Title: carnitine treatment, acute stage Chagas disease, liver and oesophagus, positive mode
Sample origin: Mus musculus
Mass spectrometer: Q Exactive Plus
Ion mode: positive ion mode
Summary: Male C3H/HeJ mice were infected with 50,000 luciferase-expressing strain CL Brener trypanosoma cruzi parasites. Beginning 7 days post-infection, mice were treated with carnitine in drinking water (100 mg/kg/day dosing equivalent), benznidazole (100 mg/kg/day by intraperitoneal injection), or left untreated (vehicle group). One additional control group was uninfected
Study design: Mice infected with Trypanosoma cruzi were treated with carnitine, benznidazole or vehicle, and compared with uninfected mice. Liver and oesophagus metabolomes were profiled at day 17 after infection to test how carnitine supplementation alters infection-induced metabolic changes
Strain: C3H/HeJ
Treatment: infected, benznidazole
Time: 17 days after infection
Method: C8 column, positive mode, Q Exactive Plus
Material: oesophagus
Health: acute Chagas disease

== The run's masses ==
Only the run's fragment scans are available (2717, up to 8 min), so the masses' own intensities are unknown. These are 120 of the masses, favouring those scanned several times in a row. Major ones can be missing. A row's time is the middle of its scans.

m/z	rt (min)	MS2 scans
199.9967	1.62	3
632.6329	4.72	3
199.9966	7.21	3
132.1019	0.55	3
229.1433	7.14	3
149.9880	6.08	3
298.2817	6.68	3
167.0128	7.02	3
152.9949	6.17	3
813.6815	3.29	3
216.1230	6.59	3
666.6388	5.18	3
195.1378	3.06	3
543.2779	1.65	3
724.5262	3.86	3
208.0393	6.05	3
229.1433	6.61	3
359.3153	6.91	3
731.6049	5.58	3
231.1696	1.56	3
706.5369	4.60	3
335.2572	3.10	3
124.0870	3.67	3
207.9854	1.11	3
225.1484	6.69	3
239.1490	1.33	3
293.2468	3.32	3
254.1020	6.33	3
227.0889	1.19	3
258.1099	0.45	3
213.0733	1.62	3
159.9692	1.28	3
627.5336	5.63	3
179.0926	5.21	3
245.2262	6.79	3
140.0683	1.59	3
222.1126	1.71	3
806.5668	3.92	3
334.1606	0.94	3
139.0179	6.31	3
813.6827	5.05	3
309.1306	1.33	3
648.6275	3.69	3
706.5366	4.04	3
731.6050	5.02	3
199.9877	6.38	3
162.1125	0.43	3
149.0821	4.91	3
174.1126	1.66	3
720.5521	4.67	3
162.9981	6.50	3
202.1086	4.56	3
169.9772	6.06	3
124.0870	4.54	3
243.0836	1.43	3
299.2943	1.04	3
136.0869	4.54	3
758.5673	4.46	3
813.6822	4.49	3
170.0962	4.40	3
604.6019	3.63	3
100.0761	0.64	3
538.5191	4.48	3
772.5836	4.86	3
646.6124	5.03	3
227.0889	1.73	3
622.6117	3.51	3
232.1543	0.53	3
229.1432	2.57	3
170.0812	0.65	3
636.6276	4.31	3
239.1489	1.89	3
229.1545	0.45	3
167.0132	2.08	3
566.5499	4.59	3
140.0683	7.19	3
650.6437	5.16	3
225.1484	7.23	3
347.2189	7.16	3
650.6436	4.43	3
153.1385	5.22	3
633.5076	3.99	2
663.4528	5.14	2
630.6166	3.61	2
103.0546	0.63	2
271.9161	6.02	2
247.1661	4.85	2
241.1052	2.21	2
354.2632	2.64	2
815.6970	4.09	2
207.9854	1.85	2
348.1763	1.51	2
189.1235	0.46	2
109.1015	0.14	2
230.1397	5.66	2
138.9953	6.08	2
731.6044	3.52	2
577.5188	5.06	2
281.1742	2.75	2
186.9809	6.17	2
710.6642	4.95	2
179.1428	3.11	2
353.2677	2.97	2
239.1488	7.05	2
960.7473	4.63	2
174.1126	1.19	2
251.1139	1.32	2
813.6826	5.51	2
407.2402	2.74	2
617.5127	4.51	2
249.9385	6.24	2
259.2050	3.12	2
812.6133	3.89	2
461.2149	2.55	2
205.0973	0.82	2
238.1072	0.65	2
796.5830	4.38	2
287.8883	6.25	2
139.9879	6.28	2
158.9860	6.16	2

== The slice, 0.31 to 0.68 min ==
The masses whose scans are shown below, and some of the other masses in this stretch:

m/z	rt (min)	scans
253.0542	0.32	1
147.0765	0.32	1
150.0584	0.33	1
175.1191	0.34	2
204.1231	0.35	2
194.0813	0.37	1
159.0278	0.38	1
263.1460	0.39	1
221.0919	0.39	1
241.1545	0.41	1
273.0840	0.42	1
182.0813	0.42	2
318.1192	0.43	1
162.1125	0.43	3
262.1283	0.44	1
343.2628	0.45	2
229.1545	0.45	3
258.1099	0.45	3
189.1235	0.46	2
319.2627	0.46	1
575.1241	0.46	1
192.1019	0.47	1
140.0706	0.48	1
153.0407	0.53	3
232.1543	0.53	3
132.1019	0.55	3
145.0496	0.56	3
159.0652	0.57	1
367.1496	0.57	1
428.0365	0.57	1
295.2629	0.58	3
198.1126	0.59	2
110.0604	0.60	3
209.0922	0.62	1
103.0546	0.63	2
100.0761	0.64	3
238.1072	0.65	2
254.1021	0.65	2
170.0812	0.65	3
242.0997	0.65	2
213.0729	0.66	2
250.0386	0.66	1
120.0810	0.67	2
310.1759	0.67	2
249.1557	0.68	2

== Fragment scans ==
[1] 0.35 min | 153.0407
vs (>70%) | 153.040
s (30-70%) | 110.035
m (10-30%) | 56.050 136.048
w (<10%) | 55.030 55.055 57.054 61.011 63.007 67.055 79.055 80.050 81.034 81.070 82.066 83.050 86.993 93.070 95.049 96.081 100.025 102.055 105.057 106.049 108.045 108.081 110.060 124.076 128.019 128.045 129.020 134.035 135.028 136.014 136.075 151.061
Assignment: Likely formula C5H4N4O2 ([M+H]+, ion C5H5N4O2+).

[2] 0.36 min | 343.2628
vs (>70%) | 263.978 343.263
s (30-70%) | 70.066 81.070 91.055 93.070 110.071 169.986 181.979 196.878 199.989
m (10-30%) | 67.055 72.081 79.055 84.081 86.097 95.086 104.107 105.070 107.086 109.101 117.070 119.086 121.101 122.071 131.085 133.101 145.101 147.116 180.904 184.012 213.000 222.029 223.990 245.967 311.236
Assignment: Small ions: 145.101 C11H13+, 133.101 C10H13+, 131.085 C10H11+, 122.071 C6H8N3+, 119.086 C9H11+, 117.070 C9H9+, 110.071 C5H8N3+, 109.101 C8H13+, 107.086 C8H11+, 105.070 C8H9+, 104.107 C5H14NO+, 95.086 C7H11+, 93.070 C7H9+, 91.055 C7H7+, 86.097 C5H12N+, 84.081 C5H10N+, 81.070 C6H9+, 79.055 C6H7+, 72.081 C4H10N+, 70.066 C4H8N+, 67.055 C5H7+. Commonly read as 110.071 (histidine immonium), 104.107 (choline), 91.055 (benzyl or tropylium), though other structures fit.

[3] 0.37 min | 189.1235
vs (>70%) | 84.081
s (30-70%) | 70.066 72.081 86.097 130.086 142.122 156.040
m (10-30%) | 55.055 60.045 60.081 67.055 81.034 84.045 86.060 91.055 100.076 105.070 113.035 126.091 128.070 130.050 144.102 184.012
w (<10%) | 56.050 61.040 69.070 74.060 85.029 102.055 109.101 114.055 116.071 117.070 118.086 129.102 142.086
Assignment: Likely formula C8H16N2O3 ([M+H]+, ion C8H17N2O3+). (p = 0.71).
Annotated peaks: m/z 55.055 C4H7+ (C4H10N2O3 lost); m/z 56.050 C3H6N+ (C5H11NO3 lost); m/z 60.045 C2H6NO+ (C6H11NO2 lost); m/z 60.081 C3H10N+ (C5H7NO3 lost); m/z 67.055 C5H7+ (C3H10N2O3 lost); m/z 69.070 C5H9+ (C3H8N2O3 lost); m/z 70.066 C4H8N+ (C4H9NO3 lost); m/z 72.081 C4H10N+ (C4H7NO3 lost); m/z 74.060 C3H8NO+ (C5H9NO2 lost); m/z 81.034 C5H5O+; m/z 84.045 C4H6NO+ (C4H11NO2 lost); m/z 84.081 C5H10N+ (C3H7NO3 lost); m/z 85.029 C4H5O2+ (C4H12N2O lost); m/z 86.060 C4H8NO+ (C4H9NO2 lost); m/z 86.097 C5H12N+ (C3H5NO3 lost); m/z 91.055 C7H7+; m/z 100.076 C5H10NO+ (C3H7NO2 lost); m/z 102.055 C4H8NO2+ (C4H9NO lost); m/z 114.055 C5H8NO2+ (C3H9NO lost); m/z 116.071 C5H10NO2+ (C3H7NO lost); m/z 118.086 C5H12NO2+ (C3H5NO lost); m/z 126.091 C7H12NO+ (CH5NO2 lost); m/z 128.070 C6H10NO2+ (C2H7NO lost); m/z 129.102 C6H13N2O+ (C2H4O2 lost); m/z 130.050 C5H8NO3+ (C3H9N lost); m/z 130.086 C6H12NO2+ (C2H5NO lost); m/z 142.086 C7H12NO2+ (CH5NO lost); m/z 144.102 C7H14NO2+ (CH3NO lost)

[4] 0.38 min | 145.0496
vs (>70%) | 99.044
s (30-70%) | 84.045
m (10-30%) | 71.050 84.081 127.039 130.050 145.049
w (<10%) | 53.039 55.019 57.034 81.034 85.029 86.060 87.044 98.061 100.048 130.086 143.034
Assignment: Precursor loses H2O to 127.039, CH2O2 to 99.044, C2H2O3 to 71.050. Small ions: 99.044 C5H7O2+, 85.029 C4H5O2+, 84.045 C4H6NO+, 81.034 C5H5O+, 71.050 C4H7O+, 53.039 C4H5+. Commonly read as 84.045 (glutamate or glutamine fragment), though other structures fit.

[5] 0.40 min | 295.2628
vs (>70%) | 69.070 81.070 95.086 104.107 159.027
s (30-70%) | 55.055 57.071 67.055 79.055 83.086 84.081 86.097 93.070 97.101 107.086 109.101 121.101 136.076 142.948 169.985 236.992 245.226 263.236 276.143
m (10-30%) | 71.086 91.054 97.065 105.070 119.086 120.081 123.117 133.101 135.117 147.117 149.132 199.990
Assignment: Precursor loses CH4O to 263.236. Small ions: 149.132 C11H17+, 135.117 C10H15+, 123.117 C9H15+, 109.101 C8H13+, 107.086 C8H11+, 97.101 C7H13+, 97.065 C6H9O+, 95.086 C7H11+, 93.070 C7H9+, 91.054 C7H7+, 86.097 C5H12N+, 84.081 C5H10N+, 83.086 C6H11+, 81.070 C6H9+, 79.055 C6H7+, 71.086 C5H11+, 69.070 C5H9+, 67.055 C5H7+, 57.071 C4H9+, 55.055 C4H7+. Commonly read as 91.054 (benzyl or tropylium), 86.097 (leucine or isoleucine immonium), 84.081 (lysine or pipecolate immonium), though other structures fit.

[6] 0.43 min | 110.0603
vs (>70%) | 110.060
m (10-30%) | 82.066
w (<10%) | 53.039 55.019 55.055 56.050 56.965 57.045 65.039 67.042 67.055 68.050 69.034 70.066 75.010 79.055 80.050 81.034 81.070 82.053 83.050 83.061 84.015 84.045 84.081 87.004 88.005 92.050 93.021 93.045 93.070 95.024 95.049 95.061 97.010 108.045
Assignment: The ion is C6H8NO+. A better scan would help confirm this. (p = 0.95).
Annotated peaks: m/z 53.039 C4H5+ (C2H3NO lost); m/z 55.019 C3H3O+ (C3H5N lost); m/z 55.055 C4H7+ (C2HNO lost); m/z 56.050 C3H6N+ (C3H2O lost); m/z 65.039 C5H5+ (CH3NO lost); m/z 67.055 C5H7+ (HNCO lost); m/z 68.050 C4H6N+ (C2H2O lost); m/z 69.034 C4H5O+ (C2H3N lost); m/z 80.050 C5H6N+ (CH2O lost); m/z 81.034 C5H5O+ (CH3N lost); m/z 82.066 C5H8N+ (CO lost); m/z 83.050 C5H7O+ (HCN lost); m/z 84.045 C4H6NO+ (C2H2 lost); m/z 92.050 C6H6N+ (H2O lost); m/z 110.060 C6H8NO+ (precursor)

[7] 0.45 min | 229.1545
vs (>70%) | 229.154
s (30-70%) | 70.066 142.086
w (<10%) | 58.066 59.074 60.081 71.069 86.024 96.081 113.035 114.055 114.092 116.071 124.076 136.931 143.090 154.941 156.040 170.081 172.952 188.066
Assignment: Tentatively Tmap, CC(C(=O)N1CCCC1C(=O)[O-])[N+](C)(C)C (C11H21N2O3, [M]+). (p = 0.69).
Annotated peaks: m/z 58.066 C3H8N+ (C8H13NO3 lost); m/z 60.081 C3H10N+ (C8H11NO3 lost); m/z 70.066 C4H8N+ (C7H13NO3 lost); m/z 113.035 C4H5N2O2+ (C7H16O lost); m/z 114.055 C5H8NO2+ (C6H13NO lost); m/z 114.092 C6H12NO+ (C5H9NO2 lost); m/z 124.076 C7H10NO+ (C4H11NO2 lost); m/z 142.086 C7H12NO2+ (C4H9NO lost); m/z 170.081 C8H12NO3+ (C3H9N lost); m/z 229.154 C11H21N2O3+ (precursor)
Possible structures for C11H20N2O3 [M]+ (probability): 0.69 Tmap, CC(C(=O)N1CCCC1C(=O)[O-])[N+](C)(C)C; 0.31 other

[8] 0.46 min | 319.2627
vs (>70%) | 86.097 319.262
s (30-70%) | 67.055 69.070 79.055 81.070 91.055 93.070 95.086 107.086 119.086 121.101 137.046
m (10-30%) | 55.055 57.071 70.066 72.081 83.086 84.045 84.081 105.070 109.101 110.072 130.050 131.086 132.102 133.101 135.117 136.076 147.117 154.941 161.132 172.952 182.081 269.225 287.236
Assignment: Small ions: 161.132 C12H17+, 147.117 C11H15+, 135.117 C10H15+, 133.101 C10H13+, 131.086 C10H11+, 119.086 C9H11+, 110.072 C5H8N3+, 109.101 C8H13+, 107.086 C8H11+, 105.070 C8H9+, 95.086 C7H11+, 93.070 C7H9+, 91.055 C7H7+, 86.097 C5H12N+, 84.081 C5H10N+, 84.045 C4H6NO+, 83.086 C6H11+, 81.070 C6H9+, 79.055 C6H7+, 72.081 C4H10N+, 70.066 C4H8N+, 69.070 C5H9+, 67.055 C5H7+, 57.071 C4H9+, 55.055 C4H7+. Commonly read as 110.072 (histidine immonium), 91.055 (benzyl or tropylium), 86.097 (leucine or isoleucine immonium), though other structures fit.

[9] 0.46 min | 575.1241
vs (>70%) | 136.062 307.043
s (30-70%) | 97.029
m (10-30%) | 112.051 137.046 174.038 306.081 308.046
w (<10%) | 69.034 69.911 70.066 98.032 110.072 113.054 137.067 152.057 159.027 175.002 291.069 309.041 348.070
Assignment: Small ions: 112.051 C4H6N3O+, 97.029 C5H5O2+. Tentative formulas, best first: C16H29N6O13P2+ 0.09.

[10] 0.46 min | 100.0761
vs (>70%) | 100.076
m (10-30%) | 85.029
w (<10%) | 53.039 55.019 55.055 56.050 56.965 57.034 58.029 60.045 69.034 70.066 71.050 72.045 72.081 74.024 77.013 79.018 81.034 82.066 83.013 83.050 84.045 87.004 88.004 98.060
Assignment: The ion is C5H10NO+. (p = 0.92).
Annotated peaks: m/z 53.039 C4H5+ (CH5NO lost); m/z 55.019 C3H3O+ (C2H7N lost); m/z 55.055 C4H7+ (CH3NO lost); m/z 56.050 C3H6N+ (C2H4O lost); m/z 57.034 C3H5O+ (C2H5N lost); m/z 58.029 C2H4NO+ (C3H6 lost); m/z 60.045 C2H6NO+ (C3H4 lost); m/z 69.034 C4H5O+ (CH5N lost); m/z 70.066 C4H8N+ (CH2O lost); m/z 71.050 C4H7O+ (CH3N lost); m/z 72.045 C3H6NO+ (C2H4 lost); m/z 72.081 C4H10N+ (CO lost); m/z 82.066 C5H8N+ (H2O lost); m/z 83.050 C5H7O+ (NH3 lost); m/z 84.045 C4H6NO+ (CH4 lost); m/z 100.076 C5H10NO+ (precursor)

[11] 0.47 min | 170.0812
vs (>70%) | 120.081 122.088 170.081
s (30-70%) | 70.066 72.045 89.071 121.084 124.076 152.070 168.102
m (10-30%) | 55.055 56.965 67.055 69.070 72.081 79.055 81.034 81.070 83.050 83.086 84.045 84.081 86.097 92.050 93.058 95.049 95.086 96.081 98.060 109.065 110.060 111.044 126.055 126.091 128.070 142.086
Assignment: Likely formula C8H11NO3 ([M+H]+, ion C8H12NO3+). A better scan would help confirm this. (p = 0.79).
Annotated peaks: m/z 55.055 C4H7+ (C4H5NO3 lost); m/z 67.055 C5H7+ (C3H5NO3 lost); m/z 69.070 C5H9+ (C3H3NO3 lost); m/z 70.066 C4H8N+ (C4H4O3 lost); m/z 72.045 C3H6NO+ (C5H6O2 lost); m/z 72.081 C4H10N+ (C4H2O3 lost); m/z 79.055 C6H7+ (C2H5NO3 lost); m/z 81.034 C5H5O+ (C3H7NO2 lost); m/z 81.070 C6H9+ (C2H3NO3 lost); m/z 83.050 C5H7O+ (C3H5NO2 lost); m/z 83.086 C6H11+ (C2HNO3 lost); m/z 84.045 C4H6NO+ (C4H6O2 lost); m/z 84.081 C5H10N+ (C3H2O3 lost); m/z 86.097 C5H12N+ (C3O3 lost); m/z 92.050 C6H6N+ (C2H6O3 lost); m/z 93.058 C6H7N+•; m/z 95.049 C6H7O+ (C2H5NO2 lost); m/z 95.086 C7H11+ (CHNO3 lost); m/z 96.081 C6H10N+ (C2H2O3 lost); m/z 98.060 C5H8NO+ (C3H4O2 lost); m/z 109.065 C7H9O+ (CH3NO2 lost); m/z 110.060 C6H8NO+ (C2H4O2 lost); m/z 111.044 C6H7O2+ (C2H5NO lost); m/z 124.076 C7H10NO+ (CH2O2 lost); m/z 126.055 C6H8NO2+ (C2H4O lost); m/z 126.091 C7H12NO+ (CO2 lost); m/z 128.070 C6H10NO2+ (C2H2O lost); m/z 142.086 C7H12NO2+ (CO lost); m/z 152.070 C8H10NO2+ (H2O lost); m/z 170.081 C8H12NO3+ (precursor)
Possible structures for C8H11NO3 [M+H]+ (probability): 0.18 pyridoxine, Cc1ncc(CO)c(CO)c1O; 0.04 1-(2-hydroxyethyl)-5-(hydroxymethyl)pyrrole-2-carbaldehyde, O=Cc1ccc(CO)n1CCO; 0.78 other

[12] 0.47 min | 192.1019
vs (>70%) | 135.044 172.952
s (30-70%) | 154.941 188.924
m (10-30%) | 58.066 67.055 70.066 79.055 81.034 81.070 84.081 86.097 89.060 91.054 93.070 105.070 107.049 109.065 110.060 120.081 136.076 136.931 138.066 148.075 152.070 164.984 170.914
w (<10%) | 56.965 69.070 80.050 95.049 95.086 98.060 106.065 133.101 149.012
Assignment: Best ion formula, uncertain: C11H14NO2+. (p = 0.73).
Annotated peaks: m/z 58.066 C3H8N+ (C8H6O2 lost); m/z 67.055 C5H7+ (C6H7NO2 lost); m/z 69.070 C5H9+ (C6H5NO2 lost); m/z 70.066 C4H8N+ (C7H6O2 lost); m/z 79.055 C6H7+ (C5H7NO2 lost); m/z 80.050 C5H6N+ (C6H8O2 lost); m/z 81.034 C5H5O+ (C6H9NO lost); m/z 81.070 C6H9+ (C5H5NO2 lost); m/z 84.081 C5H10N+ (C6H4O2 lost); m/z 91.054 C7H7+ (C4H7NO2 lost); m/z 93.070 C7H9+ (C4H5NO2 lost); m/z 95.049 C6H7O+ (C5H7NO lost); m/z 95.086 C7H11+ (C4H3NO2 lost); m/z 98.060 C5H8NO+ (C6H6O lost); m/z 105.070 C8H9+ (C3H5NO2 lost); m/z 106.065 C7H8N+ (C4H6O2 lost); m/z 107.049 C7H7O+ (C4H7NO lost); m/z 109.065 C7H9O+ (C4H5NO lost); m/z 110.060 C6H8NO+ (C5H6O lost); m/z 120.081 C8H10N+ (C3H4O2 lost); m/z 133.101 C10H13+ (CHNO2 lost); m/z 135.044 C8H7O2+ (C3H7N lost); m/z 136.076 C8H10NO+ (C3H4O lost); m/z 148.075 C9H10NO+ (C2H4O lost); m/z 152.070 C8H10NO2+ (C3H4 lost)

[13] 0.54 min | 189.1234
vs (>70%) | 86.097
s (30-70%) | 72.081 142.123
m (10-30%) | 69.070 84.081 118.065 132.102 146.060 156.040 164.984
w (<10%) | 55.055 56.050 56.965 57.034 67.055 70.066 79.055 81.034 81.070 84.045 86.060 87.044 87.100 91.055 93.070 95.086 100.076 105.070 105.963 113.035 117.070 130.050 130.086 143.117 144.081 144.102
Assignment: Likely formula C8H16N2O3 ([M+H]+, ion C8H17N2O3+). (p = 0.91).
Annotated peaks: m/z 55.055 C4H7+ (C4H10N2O3 lost); m/z 56.050 C3H6N+ (C5H11NO3 lost); m/z 57.034 C3H5O+ (C5H12N2O2 lost); m/z 67.055 C5H7+ (C3H10N2O3 lost); m/z 69.070 C5H9+ (C3H8N2O3 lost); m/z 70.066 C4H8N+ (C4H9NO3 lost); m/z 72.081 C4H10N+ (C4H7NO3 lost); m/z 79.055 C6H7+; m/z 81.034 C5H5O+; m/z 81.070 C6H9+ (C2H8N2O3 lost); m/z 84.045 C4H6NO+ (C4H11NO2 lost); m/z 84.081 C5H10N+ (C3H7NO3 lost); m/z 86.060 C4H8NO+ (C4H9NO2 lost); m/z 86.097 C5H12N+ (C3H5NO3 lost); m/z 87.044 C4H7O2+ (C4H10N2O lost); m/z 91.055 C7H7+; m/z 93.070 C7H9+; m/z 95.086 C7H11+ (CH6N2O3 lost); m/z 100.076 C5H10NO+ (C3H7NO2 lost); m/z 118.065 C8H8N+; m/z 130.050 C5H8NO3+ (C3H9N lost); m/z 130.086 C6H12NO2+ (C2H5NO lost); m/z 132.102 C6H14NO2+ (C2H3NO lost); m/z 144.102 C7H14NO2+ (CH3NO lost)

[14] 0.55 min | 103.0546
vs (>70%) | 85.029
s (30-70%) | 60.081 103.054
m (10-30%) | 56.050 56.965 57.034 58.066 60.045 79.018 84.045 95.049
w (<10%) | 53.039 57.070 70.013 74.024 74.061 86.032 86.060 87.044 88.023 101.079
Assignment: Best ion formula, uncertain: C8H7+. This spectrum alone may not be enough to confirm it. Much of the strong signal is not assigned to this ion.

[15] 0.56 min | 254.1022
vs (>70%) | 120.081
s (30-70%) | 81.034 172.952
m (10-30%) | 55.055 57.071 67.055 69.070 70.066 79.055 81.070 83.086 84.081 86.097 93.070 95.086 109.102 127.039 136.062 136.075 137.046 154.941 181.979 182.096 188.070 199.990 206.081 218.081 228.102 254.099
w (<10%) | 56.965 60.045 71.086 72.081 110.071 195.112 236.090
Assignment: Best ion formula, uncertain: C12H16NO5+. This spectrum alone may not be enough to confirm it. (p = 0.56).
Annotated peaks: m/z 55.055 C4H7+ (C8H9NO5 lost); m/z 57.071 C4H9+ (C8H7NO5 lost); m/z 60.045 C2H6NO+ (C10H10O4 lost); m/z 67.055 C5H7+ (C7H9NO5 lost); m/z 69.070 C5H9+ (C7H7NO5 lost); m/z 70.066 C4H8N+ (C8H8O5 lost); m/z 71.086 C5H11+ (C7H5NO5 lost); m/z 72.081 C4H10N+ (C8H6O5 lost); m/z 79.055 C6H7+ (C6H9NO5 lost); m/z 81.034 C5H5O+ (C7H11NO4 lost); m/z 81.070 C6H9+ (C6H7NO5 lost); m/z 83.086 C6H11+ (C6H5NO5 lost); m/z 84.081 C5H10N+ (C7H6O5 lost); m/z 86.097 C5H12N+ (C7H4O5 lost); m/z 93.070 C7H9+ (C5H7NO5 lost); m/z 95.086 C7H11+ (C5H5NO5 lost); m/z 109.102 C8H13+ (C4H3NO5 lost); m/z 120.081 C8H10N+ (C4H6O5 lost); m/z 127.039 C6H7O3+ (C6H9NO2 lost); m/z 136.075 C8H10NO+ (C4H6O4 lost); m/z 137.046 C4H9O5+ (C8H7N lost); m/z 188.070 C11H10NO2+; m/z 206.081 C11H12NO3+ (CH4O2 lost); m/z 218.081 C12H12NO3+ (2 H2O lost)

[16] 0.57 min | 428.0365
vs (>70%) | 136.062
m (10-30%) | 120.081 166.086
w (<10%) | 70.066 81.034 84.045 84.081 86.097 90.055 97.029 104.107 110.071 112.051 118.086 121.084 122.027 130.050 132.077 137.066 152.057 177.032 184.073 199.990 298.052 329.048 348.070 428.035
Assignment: Tentatively Adenosine 5'-diphosphate, Nc1ncnc2c1ncn2C1OC(COP(=O)(O)OP(=O)(O)O)C(O)C1O or a related isomer (C10H15N5O10P2, [M+H]+). (p = 0.68). Class: Purine nucleotides.
Annotated peaks: m/z 70.066 C4H8N+; m/z 84.081 C5H10N+; m/z 86.097 C5H12N+; m/z 97.029 C5H5O2+; m/z 110.071 C5H8N3+; m/z 112.051 C4H6N3O+; m/z 120.081 C8H10N+; m/z 130.050 C5H8NO3+; m/z 132.077 C4H10N3O2+; m/z 348.070 C10H15N5O7P+ (HPO3 lost); m/z 428.035 C10H16N5O10P2+ (precursor)
Possible structures for C10H15N5O10P2 [M+H]+ (probability): 0.33 Adenosine 5'-diphosphate, Nc1ncnc2c1ncn2C1OC(COP(=O)(O)OP(=O)(O)O)C(O)C1O; 0.06 Adenosine 3',5'-diphosphate, Nc1ncnc2c1ncn2C1OC(COP(=O)(O)O)C(OP(=O)(O)O)C1O; 0.61 other

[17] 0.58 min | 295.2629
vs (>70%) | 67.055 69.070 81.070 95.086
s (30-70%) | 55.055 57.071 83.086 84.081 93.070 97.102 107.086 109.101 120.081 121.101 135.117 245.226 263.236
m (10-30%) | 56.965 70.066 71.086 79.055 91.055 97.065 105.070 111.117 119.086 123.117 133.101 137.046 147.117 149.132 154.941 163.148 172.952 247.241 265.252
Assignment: Precursor loses CH2O to 265.252. Small ions: 163.148 C12H19+, 149.132 C11H17+, 135.117 C10H15+, 123.117 C9H15+, 111.117 C8H15+, 109.101 C8H13+, 107.086 C8H11+, 97.102 C7H13+, 97.065 C6H9O+, 95.086 C7H11+, 93.070 C7H9+, 91.055 C7H7+, 84.081 C5H10N+, 83.086 C6H11+, 81.070 C6H9+, 79.055 C6H7+, 71.086 C5H11+, 70.066 C4H8N+, 69.070 C5H9+, 67.055 C5H7+, 57.071 C4H9+, 55.055 C4H7+. Commonly read as 91.055 (benzyl or tropylium), 84.081 (lysine or pipecolate immonium), 70.066 (proline immonium), though other structures fit.

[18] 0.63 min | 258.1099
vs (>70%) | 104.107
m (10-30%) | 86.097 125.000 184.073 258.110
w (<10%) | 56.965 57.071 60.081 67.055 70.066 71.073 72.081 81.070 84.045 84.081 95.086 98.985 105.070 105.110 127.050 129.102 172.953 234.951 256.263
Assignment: Formula C10H21NO4 ([M+K]+), rings plus double bonds: 1. No structure assigned.
Annotated peaks: m/z 60.081 C3H10N+ (C7H11KO4 lost); m/z 70.066 C4H8N+ (C6H13KO4 lost); m/z 84.045 C4H6NO+; m/z 84.081 C5H10N+ (C5H11KO4 lost); m/z 86.097 C5H12N+ (C5H9KO4 lost); m/z 104.107 C5H14NO+ (C5H7KO3 lost); m/z 125.000 C4H6KO2+ (C6H15NO2 lost); m/z 258.110 C10H21KNO4+ (precursor)

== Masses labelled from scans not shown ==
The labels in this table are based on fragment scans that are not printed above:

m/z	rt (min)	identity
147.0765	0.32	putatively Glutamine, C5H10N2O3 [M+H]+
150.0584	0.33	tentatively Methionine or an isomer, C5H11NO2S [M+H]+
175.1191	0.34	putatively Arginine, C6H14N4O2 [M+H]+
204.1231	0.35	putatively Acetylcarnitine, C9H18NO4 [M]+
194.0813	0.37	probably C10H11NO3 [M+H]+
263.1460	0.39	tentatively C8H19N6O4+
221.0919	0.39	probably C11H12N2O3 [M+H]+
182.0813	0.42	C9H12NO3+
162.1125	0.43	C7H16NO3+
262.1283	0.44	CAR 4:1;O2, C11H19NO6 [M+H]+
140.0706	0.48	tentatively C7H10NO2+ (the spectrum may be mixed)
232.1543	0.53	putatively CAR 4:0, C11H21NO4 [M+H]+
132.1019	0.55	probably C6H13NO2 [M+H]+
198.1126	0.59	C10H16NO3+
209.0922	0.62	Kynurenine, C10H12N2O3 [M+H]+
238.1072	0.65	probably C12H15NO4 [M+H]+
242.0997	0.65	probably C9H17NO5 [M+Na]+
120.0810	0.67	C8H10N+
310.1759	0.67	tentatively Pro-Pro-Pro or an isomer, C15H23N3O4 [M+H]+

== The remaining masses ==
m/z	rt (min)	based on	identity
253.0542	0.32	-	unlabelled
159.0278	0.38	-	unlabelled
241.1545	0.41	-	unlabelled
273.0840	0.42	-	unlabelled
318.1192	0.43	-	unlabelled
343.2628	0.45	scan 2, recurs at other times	unlabelled (perhaps background, or a peak's tail)
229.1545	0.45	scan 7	tentatively Tmap, C11H21N2O3 [M]+
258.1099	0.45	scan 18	probably C10H21NO4 [M+K]+
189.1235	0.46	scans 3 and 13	probably C8H16N2O3 [M+H]+
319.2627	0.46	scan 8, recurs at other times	unlabelled (perhaps background, or a peak's tail)
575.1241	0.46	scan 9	unlabelled
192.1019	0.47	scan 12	tentatively C11H14NO2+
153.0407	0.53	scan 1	probably C5H4N4O2 [M+H]+
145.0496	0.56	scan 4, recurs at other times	unlabelled (perhaps background, or a peak's tail)
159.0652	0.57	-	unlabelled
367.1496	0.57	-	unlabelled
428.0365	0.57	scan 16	tentatively Adenosine 5'-diphosphate or an isomer, C10H15N5O10P2 [M+H]+
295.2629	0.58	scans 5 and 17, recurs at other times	unlabelled (perhaps background, or a peak's tail)
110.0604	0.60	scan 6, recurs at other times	probably C6H8NO+ (perhaps background, or a peak's tail)
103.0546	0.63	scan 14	tentatively C8H7+ (the spectrum may be mixed)
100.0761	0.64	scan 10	C5H10NO+
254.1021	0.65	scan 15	tentatively C12H16NO5+
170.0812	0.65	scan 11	probably C8H11NO3 [M+H]+
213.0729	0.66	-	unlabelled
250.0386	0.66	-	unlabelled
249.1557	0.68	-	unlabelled